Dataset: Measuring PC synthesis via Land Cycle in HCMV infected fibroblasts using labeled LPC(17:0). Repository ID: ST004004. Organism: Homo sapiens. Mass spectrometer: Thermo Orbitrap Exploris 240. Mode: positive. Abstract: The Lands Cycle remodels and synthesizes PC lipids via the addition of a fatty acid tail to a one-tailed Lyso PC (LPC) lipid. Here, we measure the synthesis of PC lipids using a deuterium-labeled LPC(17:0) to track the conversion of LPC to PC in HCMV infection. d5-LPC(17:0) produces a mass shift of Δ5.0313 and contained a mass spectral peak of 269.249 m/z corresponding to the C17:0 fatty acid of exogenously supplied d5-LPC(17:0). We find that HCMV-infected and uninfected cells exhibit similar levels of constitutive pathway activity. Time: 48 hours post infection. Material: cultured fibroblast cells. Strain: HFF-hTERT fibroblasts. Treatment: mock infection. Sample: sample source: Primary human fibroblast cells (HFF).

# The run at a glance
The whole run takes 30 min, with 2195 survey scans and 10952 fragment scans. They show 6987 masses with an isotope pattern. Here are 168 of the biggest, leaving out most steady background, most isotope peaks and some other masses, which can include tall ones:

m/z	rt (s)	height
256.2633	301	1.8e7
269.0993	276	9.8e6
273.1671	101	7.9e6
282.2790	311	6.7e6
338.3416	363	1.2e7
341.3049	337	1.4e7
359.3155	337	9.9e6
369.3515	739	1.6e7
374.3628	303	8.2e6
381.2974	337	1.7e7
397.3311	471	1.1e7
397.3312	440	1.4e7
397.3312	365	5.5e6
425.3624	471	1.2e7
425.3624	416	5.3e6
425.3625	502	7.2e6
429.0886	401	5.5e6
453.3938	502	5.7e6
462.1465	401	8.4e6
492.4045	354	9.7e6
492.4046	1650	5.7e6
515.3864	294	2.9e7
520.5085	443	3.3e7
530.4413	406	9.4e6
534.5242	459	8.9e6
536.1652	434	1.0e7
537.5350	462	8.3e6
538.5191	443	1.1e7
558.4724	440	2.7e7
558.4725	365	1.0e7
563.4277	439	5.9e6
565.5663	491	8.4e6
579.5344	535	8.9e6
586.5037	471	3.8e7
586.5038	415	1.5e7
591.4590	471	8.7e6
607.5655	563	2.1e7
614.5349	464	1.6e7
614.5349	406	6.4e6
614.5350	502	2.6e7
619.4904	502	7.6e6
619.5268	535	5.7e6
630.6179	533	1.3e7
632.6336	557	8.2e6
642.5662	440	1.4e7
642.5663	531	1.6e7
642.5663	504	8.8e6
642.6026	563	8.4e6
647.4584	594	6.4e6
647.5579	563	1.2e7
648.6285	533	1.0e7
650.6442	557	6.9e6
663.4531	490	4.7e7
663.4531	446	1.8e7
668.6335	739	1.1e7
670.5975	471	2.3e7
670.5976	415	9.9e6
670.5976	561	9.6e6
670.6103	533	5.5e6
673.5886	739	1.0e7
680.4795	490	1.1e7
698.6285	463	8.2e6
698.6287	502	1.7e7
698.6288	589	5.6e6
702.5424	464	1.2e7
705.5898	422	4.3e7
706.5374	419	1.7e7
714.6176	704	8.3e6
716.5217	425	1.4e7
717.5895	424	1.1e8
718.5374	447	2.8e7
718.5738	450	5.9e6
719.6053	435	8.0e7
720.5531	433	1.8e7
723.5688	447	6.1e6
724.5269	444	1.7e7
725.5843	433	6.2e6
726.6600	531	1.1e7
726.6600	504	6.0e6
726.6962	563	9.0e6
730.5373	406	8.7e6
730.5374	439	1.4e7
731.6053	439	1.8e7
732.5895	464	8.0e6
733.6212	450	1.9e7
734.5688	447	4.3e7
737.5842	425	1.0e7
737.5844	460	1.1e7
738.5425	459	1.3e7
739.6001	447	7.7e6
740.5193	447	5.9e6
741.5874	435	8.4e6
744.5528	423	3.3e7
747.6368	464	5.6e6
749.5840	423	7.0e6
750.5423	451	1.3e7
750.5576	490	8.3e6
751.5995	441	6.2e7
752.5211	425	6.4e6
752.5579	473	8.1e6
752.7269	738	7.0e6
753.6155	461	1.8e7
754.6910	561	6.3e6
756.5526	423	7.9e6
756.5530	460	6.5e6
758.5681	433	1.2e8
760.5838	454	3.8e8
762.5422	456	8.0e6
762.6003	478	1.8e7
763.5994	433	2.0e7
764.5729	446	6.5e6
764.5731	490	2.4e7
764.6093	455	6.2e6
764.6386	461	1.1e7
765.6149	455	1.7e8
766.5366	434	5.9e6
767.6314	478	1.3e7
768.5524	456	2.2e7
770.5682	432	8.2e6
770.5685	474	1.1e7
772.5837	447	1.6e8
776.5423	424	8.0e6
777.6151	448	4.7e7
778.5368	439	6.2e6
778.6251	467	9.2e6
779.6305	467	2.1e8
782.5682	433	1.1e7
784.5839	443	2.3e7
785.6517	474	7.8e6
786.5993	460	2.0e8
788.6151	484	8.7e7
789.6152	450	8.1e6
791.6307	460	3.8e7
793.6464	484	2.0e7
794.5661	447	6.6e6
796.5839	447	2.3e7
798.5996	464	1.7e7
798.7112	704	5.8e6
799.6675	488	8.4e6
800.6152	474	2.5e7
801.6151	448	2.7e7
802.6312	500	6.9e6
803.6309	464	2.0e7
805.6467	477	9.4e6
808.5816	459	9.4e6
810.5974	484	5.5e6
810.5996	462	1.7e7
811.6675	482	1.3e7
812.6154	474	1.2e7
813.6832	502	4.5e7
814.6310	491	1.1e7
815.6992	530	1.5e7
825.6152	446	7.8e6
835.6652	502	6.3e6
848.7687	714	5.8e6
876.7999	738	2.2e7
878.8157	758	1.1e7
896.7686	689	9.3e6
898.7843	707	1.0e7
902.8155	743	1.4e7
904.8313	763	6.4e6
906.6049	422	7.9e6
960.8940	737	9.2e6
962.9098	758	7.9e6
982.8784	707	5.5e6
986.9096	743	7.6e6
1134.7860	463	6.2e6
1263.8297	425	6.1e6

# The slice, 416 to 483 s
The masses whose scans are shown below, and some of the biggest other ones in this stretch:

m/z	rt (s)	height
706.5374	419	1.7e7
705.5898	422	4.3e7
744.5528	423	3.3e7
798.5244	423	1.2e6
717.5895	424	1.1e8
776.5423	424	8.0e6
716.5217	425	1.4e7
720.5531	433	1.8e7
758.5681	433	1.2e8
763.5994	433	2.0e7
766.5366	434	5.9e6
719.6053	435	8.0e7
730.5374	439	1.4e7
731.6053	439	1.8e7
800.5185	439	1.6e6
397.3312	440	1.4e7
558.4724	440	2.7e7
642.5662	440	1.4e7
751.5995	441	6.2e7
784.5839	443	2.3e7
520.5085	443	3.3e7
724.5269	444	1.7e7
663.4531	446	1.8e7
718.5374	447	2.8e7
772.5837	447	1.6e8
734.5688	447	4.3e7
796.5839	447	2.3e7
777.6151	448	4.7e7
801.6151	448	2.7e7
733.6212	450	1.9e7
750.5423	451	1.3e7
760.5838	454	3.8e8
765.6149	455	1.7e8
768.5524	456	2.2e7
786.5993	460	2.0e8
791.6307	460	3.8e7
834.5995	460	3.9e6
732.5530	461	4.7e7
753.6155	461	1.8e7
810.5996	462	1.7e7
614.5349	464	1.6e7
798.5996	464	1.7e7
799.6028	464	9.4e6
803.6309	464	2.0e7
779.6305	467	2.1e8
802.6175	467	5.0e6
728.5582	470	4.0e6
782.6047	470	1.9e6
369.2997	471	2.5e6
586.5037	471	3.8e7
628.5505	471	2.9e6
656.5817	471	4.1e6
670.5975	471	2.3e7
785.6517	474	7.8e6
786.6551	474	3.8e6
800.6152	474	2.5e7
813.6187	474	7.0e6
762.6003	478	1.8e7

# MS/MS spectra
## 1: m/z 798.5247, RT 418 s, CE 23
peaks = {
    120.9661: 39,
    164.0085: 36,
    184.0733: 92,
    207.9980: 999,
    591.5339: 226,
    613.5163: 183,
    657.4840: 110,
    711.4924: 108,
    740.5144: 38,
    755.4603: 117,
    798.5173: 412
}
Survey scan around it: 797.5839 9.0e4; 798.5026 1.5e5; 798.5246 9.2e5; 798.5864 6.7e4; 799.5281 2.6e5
Likely formula C41H78NO10P ([M+Na]+, ion C41H78NNaO10P+). Class: Glycerophospholipids.
Assigned peaks: m/z 798.5173 C41H78NNaO10P+ precursor; m/z 711.4924 C38H73NaO8P+ loss of C3H5NO2; m/z 613.5163 C38H70NaO4+; m/z 207.9980 C3H8NNaO6P+

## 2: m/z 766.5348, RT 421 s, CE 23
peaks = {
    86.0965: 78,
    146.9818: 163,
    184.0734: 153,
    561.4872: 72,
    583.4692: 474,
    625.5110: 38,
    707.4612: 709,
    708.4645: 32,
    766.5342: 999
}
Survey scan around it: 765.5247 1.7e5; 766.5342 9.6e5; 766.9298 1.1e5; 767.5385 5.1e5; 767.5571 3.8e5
Ion formula C41H78NNaO8P+; adduct and structure open. Class: Glycerophospholipids.
Assigned peaks: m/z 766.5342 C41H78NNaO8P+ precursor; m/z 707.4612 C38H69NaO8P+ loss of C3H9N; m/z 561.4872 C36H65O4+; m/z 146.9818 C2H5NaO4P+; m/z 86.0965 C5H12N+

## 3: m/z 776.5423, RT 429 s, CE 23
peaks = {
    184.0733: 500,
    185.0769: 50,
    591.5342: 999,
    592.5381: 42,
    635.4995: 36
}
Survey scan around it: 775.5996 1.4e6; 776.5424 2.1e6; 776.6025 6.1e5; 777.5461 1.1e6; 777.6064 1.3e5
Elutes with scan 1, and together they fit one molecule, C41H78NO10P, as [M+Na]+ there and [M+H]+ here. [M+H]+ of PS 35:1, C41H78NO10P (rule-based lipid annotation).
Assigned peaks: m/z 591.5342 C38H71O4+

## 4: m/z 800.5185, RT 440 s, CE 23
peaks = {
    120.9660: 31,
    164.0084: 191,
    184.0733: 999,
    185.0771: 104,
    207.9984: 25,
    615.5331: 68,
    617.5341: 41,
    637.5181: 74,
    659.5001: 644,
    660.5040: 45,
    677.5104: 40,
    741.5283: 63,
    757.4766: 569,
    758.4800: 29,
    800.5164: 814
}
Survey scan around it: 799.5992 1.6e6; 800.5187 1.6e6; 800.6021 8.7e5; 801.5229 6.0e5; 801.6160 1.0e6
Ion formula C44H76NNaO8P+; adduct and structure open. Class: Glycerophospholipids.
Assigned peaks: m/z 800.5164 C44H76NNaO8P+ precursor; m/z 757.4766 C42H71NaO8P+ loss of C2H5N; m/z 659.5001 C42H68NaO4+; m/z 164.0084 C2H8NNaO4P+

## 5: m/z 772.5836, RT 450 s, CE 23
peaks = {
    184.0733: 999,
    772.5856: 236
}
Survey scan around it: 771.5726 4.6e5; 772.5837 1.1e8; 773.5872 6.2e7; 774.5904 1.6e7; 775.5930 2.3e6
Likely formula C43H82NO8P ([M+H]+, ion C43H83NO8P+). Class: Glycerophospholipids.
Assigned peaks: m/z 772.5856 C43H83NO8P+ precursor; m/z 184.0733 C5H15NO4P+

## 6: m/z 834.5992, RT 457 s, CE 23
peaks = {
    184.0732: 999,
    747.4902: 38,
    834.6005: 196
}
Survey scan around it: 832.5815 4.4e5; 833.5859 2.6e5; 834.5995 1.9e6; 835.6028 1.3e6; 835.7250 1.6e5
Likely formula C48H84NO8P ([M+H]+, ion C48H85NO8P+). Class: Glycerophospholipids.
Assigned peaks: m/z 834.6005 C48H85NO8P+ precursor; m/z 184.0732 C5H15NO4P+

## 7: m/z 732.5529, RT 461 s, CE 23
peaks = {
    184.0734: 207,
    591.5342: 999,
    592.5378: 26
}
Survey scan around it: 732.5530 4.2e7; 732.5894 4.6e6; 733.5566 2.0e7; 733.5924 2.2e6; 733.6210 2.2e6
Ion formula C40H79NO8P+; adduct and structure open. Class: Glycerophospholipids.
Assigned peaks: m/z 591.5342 C38H71O4+; m/z 184.0734 C5H15NO4P+

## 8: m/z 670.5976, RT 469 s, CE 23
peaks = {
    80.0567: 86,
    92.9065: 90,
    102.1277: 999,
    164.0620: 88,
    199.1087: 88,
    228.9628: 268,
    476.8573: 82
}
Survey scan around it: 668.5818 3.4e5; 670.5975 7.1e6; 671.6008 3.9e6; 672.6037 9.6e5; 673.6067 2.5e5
Tentative composition C40H80NO6+. This scan alone may not settle the call.
Assigned peaks: m/z 102.1277 C6H16N+

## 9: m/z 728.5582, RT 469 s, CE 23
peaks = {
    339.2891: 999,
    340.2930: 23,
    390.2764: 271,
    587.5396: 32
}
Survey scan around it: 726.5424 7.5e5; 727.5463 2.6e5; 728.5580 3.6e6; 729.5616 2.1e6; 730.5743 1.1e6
A weak lead: PE O-36:3, C41H78NO7P, [M+H]+.
Assigned peaks: m/z 390.2764 C20H41NO4P+; m/z 339.2891 C21H39O3+

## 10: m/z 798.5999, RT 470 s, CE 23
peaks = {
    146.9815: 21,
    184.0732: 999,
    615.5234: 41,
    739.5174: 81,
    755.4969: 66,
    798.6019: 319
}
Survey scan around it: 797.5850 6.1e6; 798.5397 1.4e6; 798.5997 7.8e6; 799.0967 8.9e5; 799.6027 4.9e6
Tentative composition C45H85NO8P+.
Assigned peaks: m/z 798.6019 C45H85NO8P+ precursor; m/z 184.0732 C5H15NO4P+

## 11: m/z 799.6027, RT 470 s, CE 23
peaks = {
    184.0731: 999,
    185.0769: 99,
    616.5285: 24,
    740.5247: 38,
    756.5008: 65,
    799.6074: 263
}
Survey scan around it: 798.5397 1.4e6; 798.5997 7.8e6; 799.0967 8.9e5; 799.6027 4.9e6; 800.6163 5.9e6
Tentative composition C45H85NO8P+.

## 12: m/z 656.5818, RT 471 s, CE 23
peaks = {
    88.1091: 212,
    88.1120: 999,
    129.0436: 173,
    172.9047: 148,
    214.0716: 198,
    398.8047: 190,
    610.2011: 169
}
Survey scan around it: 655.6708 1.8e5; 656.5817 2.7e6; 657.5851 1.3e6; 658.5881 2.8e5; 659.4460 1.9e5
Tentative composition C39H78NO6+. This scan alone may not settle the call.

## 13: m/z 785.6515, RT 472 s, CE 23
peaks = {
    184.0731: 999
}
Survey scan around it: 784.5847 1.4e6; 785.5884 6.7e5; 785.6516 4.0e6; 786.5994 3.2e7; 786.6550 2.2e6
Probably SM 40:2;O2, C45H89N2O6P, as [M+H]+. This scan alone may not settle the call.
Assigned peaks: m/z 184.0731 C5H15NO4P+

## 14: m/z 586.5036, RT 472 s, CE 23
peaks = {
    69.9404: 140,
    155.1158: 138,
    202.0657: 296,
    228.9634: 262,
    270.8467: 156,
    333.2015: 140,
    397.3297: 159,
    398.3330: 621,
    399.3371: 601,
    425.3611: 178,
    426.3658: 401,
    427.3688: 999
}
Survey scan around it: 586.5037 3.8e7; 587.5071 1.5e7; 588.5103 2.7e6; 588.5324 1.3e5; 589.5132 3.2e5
Tentative composition C34H68NO6+.

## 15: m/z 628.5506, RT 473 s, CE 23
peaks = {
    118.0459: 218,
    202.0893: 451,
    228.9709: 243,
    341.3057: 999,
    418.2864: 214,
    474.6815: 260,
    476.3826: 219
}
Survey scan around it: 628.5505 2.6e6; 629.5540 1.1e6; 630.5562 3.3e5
Tentative composition C37H74NO6+.

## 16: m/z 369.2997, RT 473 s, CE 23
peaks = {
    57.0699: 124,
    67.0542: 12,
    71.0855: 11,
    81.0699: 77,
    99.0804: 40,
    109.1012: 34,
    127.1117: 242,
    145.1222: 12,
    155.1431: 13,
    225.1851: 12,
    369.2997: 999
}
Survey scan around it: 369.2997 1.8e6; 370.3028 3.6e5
Tentative composition C22H41O4+.
Assigned peaks: m/z 369.2997 C22H41O4+ precursor; m/z 225.1851 C14H25O2+; m/z 155.1431 C10H19O+; m/z 145.1222 C8H17O2+; m/z 127.1117 C8H15O+; m/z 109.1012 C8H13+; m/z 99.0804 C6H11O+; m/z 81.0699 C6H9+; m/z 71.0855 C5H11+; m/z 67.0542 C5H7+; m/z 57.0699 C4H9+

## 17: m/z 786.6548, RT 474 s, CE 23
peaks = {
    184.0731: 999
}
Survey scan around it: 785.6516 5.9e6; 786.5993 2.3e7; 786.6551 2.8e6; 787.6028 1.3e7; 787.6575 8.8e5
Probably SM 40:2;O2, C45H89N2O6P, as [M+H]+. What was isolated is the M+1 isotope of that ion. The spectrum may be mixed.

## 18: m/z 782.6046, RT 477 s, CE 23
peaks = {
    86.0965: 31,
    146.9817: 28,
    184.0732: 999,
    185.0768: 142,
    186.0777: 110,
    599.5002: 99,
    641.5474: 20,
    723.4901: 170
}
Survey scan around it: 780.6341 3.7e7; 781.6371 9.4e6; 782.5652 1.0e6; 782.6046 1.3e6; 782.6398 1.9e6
Tentative composition C45H85NO7P+. The spectrum may be mixed.
Assigned peaks: m/z 184.0732 C5H15NO4P+

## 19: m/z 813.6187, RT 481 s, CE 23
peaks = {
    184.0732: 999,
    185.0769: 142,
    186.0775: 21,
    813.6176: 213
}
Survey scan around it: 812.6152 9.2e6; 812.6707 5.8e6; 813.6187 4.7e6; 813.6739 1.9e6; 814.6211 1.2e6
[M+H]+ of PC 38:3, C46H86NO8P. What was isolated is the M+1 isotope of that ion.

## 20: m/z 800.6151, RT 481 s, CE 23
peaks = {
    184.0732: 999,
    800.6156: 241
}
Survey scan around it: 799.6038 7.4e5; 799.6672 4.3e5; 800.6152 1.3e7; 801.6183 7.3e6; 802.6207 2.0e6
Likely formula C45H86NO8P ([M+H]+, ion C45H87NO8P+). Class: Glycerophospholipids. This scan alone may not settle the call.
Assigned peaks: m/z 800.6156 C45H87NO8P+ precursor; m/z 184.0732 C5H15NO4P+

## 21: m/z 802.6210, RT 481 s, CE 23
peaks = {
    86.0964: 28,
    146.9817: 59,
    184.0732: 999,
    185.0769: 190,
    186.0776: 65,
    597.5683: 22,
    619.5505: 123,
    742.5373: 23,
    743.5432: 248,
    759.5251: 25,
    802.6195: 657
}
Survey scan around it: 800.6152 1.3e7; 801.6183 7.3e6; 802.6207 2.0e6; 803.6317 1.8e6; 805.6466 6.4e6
Tentative composition C45H87NO8P+.

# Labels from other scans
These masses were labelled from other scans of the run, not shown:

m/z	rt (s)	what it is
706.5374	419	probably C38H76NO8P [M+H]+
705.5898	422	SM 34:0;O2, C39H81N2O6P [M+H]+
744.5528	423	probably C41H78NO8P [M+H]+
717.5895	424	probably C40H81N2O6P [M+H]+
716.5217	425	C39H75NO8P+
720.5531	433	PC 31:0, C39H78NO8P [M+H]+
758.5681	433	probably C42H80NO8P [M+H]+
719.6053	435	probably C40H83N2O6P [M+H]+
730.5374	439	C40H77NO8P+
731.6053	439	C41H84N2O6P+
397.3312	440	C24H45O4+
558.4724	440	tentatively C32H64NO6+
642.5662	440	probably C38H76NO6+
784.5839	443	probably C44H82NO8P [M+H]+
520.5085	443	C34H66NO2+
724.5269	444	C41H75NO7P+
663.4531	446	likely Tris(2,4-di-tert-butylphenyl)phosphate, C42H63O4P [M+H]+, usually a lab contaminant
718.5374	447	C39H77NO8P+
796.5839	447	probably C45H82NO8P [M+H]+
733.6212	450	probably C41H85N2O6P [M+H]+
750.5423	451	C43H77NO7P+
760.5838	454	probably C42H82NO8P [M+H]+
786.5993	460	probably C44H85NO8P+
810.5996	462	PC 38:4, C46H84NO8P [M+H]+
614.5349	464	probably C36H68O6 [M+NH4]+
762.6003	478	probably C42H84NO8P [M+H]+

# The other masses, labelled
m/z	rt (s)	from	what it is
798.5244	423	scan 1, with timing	probably [M+Na]+ of the molecule that gives 776.5423 (PS 35:1)
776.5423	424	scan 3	PS 35:1, C41H78NO10P [M+H]+
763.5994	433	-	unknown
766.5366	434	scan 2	C41H78NNaO8P+
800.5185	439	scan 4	C44H76NNaO8P+
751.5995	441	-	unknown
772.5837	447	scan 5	probably C43H82NO8P [M+H]+
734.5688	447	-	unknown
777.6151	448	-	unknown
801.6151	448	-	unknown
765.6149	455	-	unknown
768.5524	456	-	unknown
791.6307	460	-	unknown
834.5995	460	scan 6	probably C48H84NO8P [M+H]+
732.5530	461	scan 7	C40H79NO8P+
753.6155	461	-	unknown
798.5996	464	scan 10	tentatively C45H85NO8P+
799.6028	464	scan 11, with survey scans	probably an isotope peak of 798.5996
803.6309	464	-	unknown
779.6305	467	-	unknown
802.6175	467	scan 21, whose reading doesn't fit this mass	unknown
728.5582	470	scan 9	tentatively PE O-36:3, C41H78NO7P [M+H]+
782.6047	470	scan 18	tentatively C45H85NO7P+ (the spectrum may be mixed)
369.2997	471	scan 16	tentatively C22H41O4+
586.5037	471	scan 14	tentatively C34H68NO6+
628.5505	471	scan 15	tentatively C37H74NO6+
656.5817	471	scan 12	tentatively C39H78NO6+
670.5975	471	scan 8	tentatively C40H80NO6+
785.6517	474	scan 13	likely SM 40:2;O2, C45H89N2O6P [M+H]+
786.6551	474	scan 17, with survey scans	probably an isotope peak of 785.6517
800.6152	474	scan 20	probably C45H86NO8P [M+H]+
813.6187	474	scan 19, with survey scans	probably an isotope peak of 812.6154

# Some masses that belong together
- At 424 s, 2 masses probably come from one molecule, PS 35:1 (C41H78NO10P): 776.5423 [M+H]+ and 798.5244 [M+Na]+.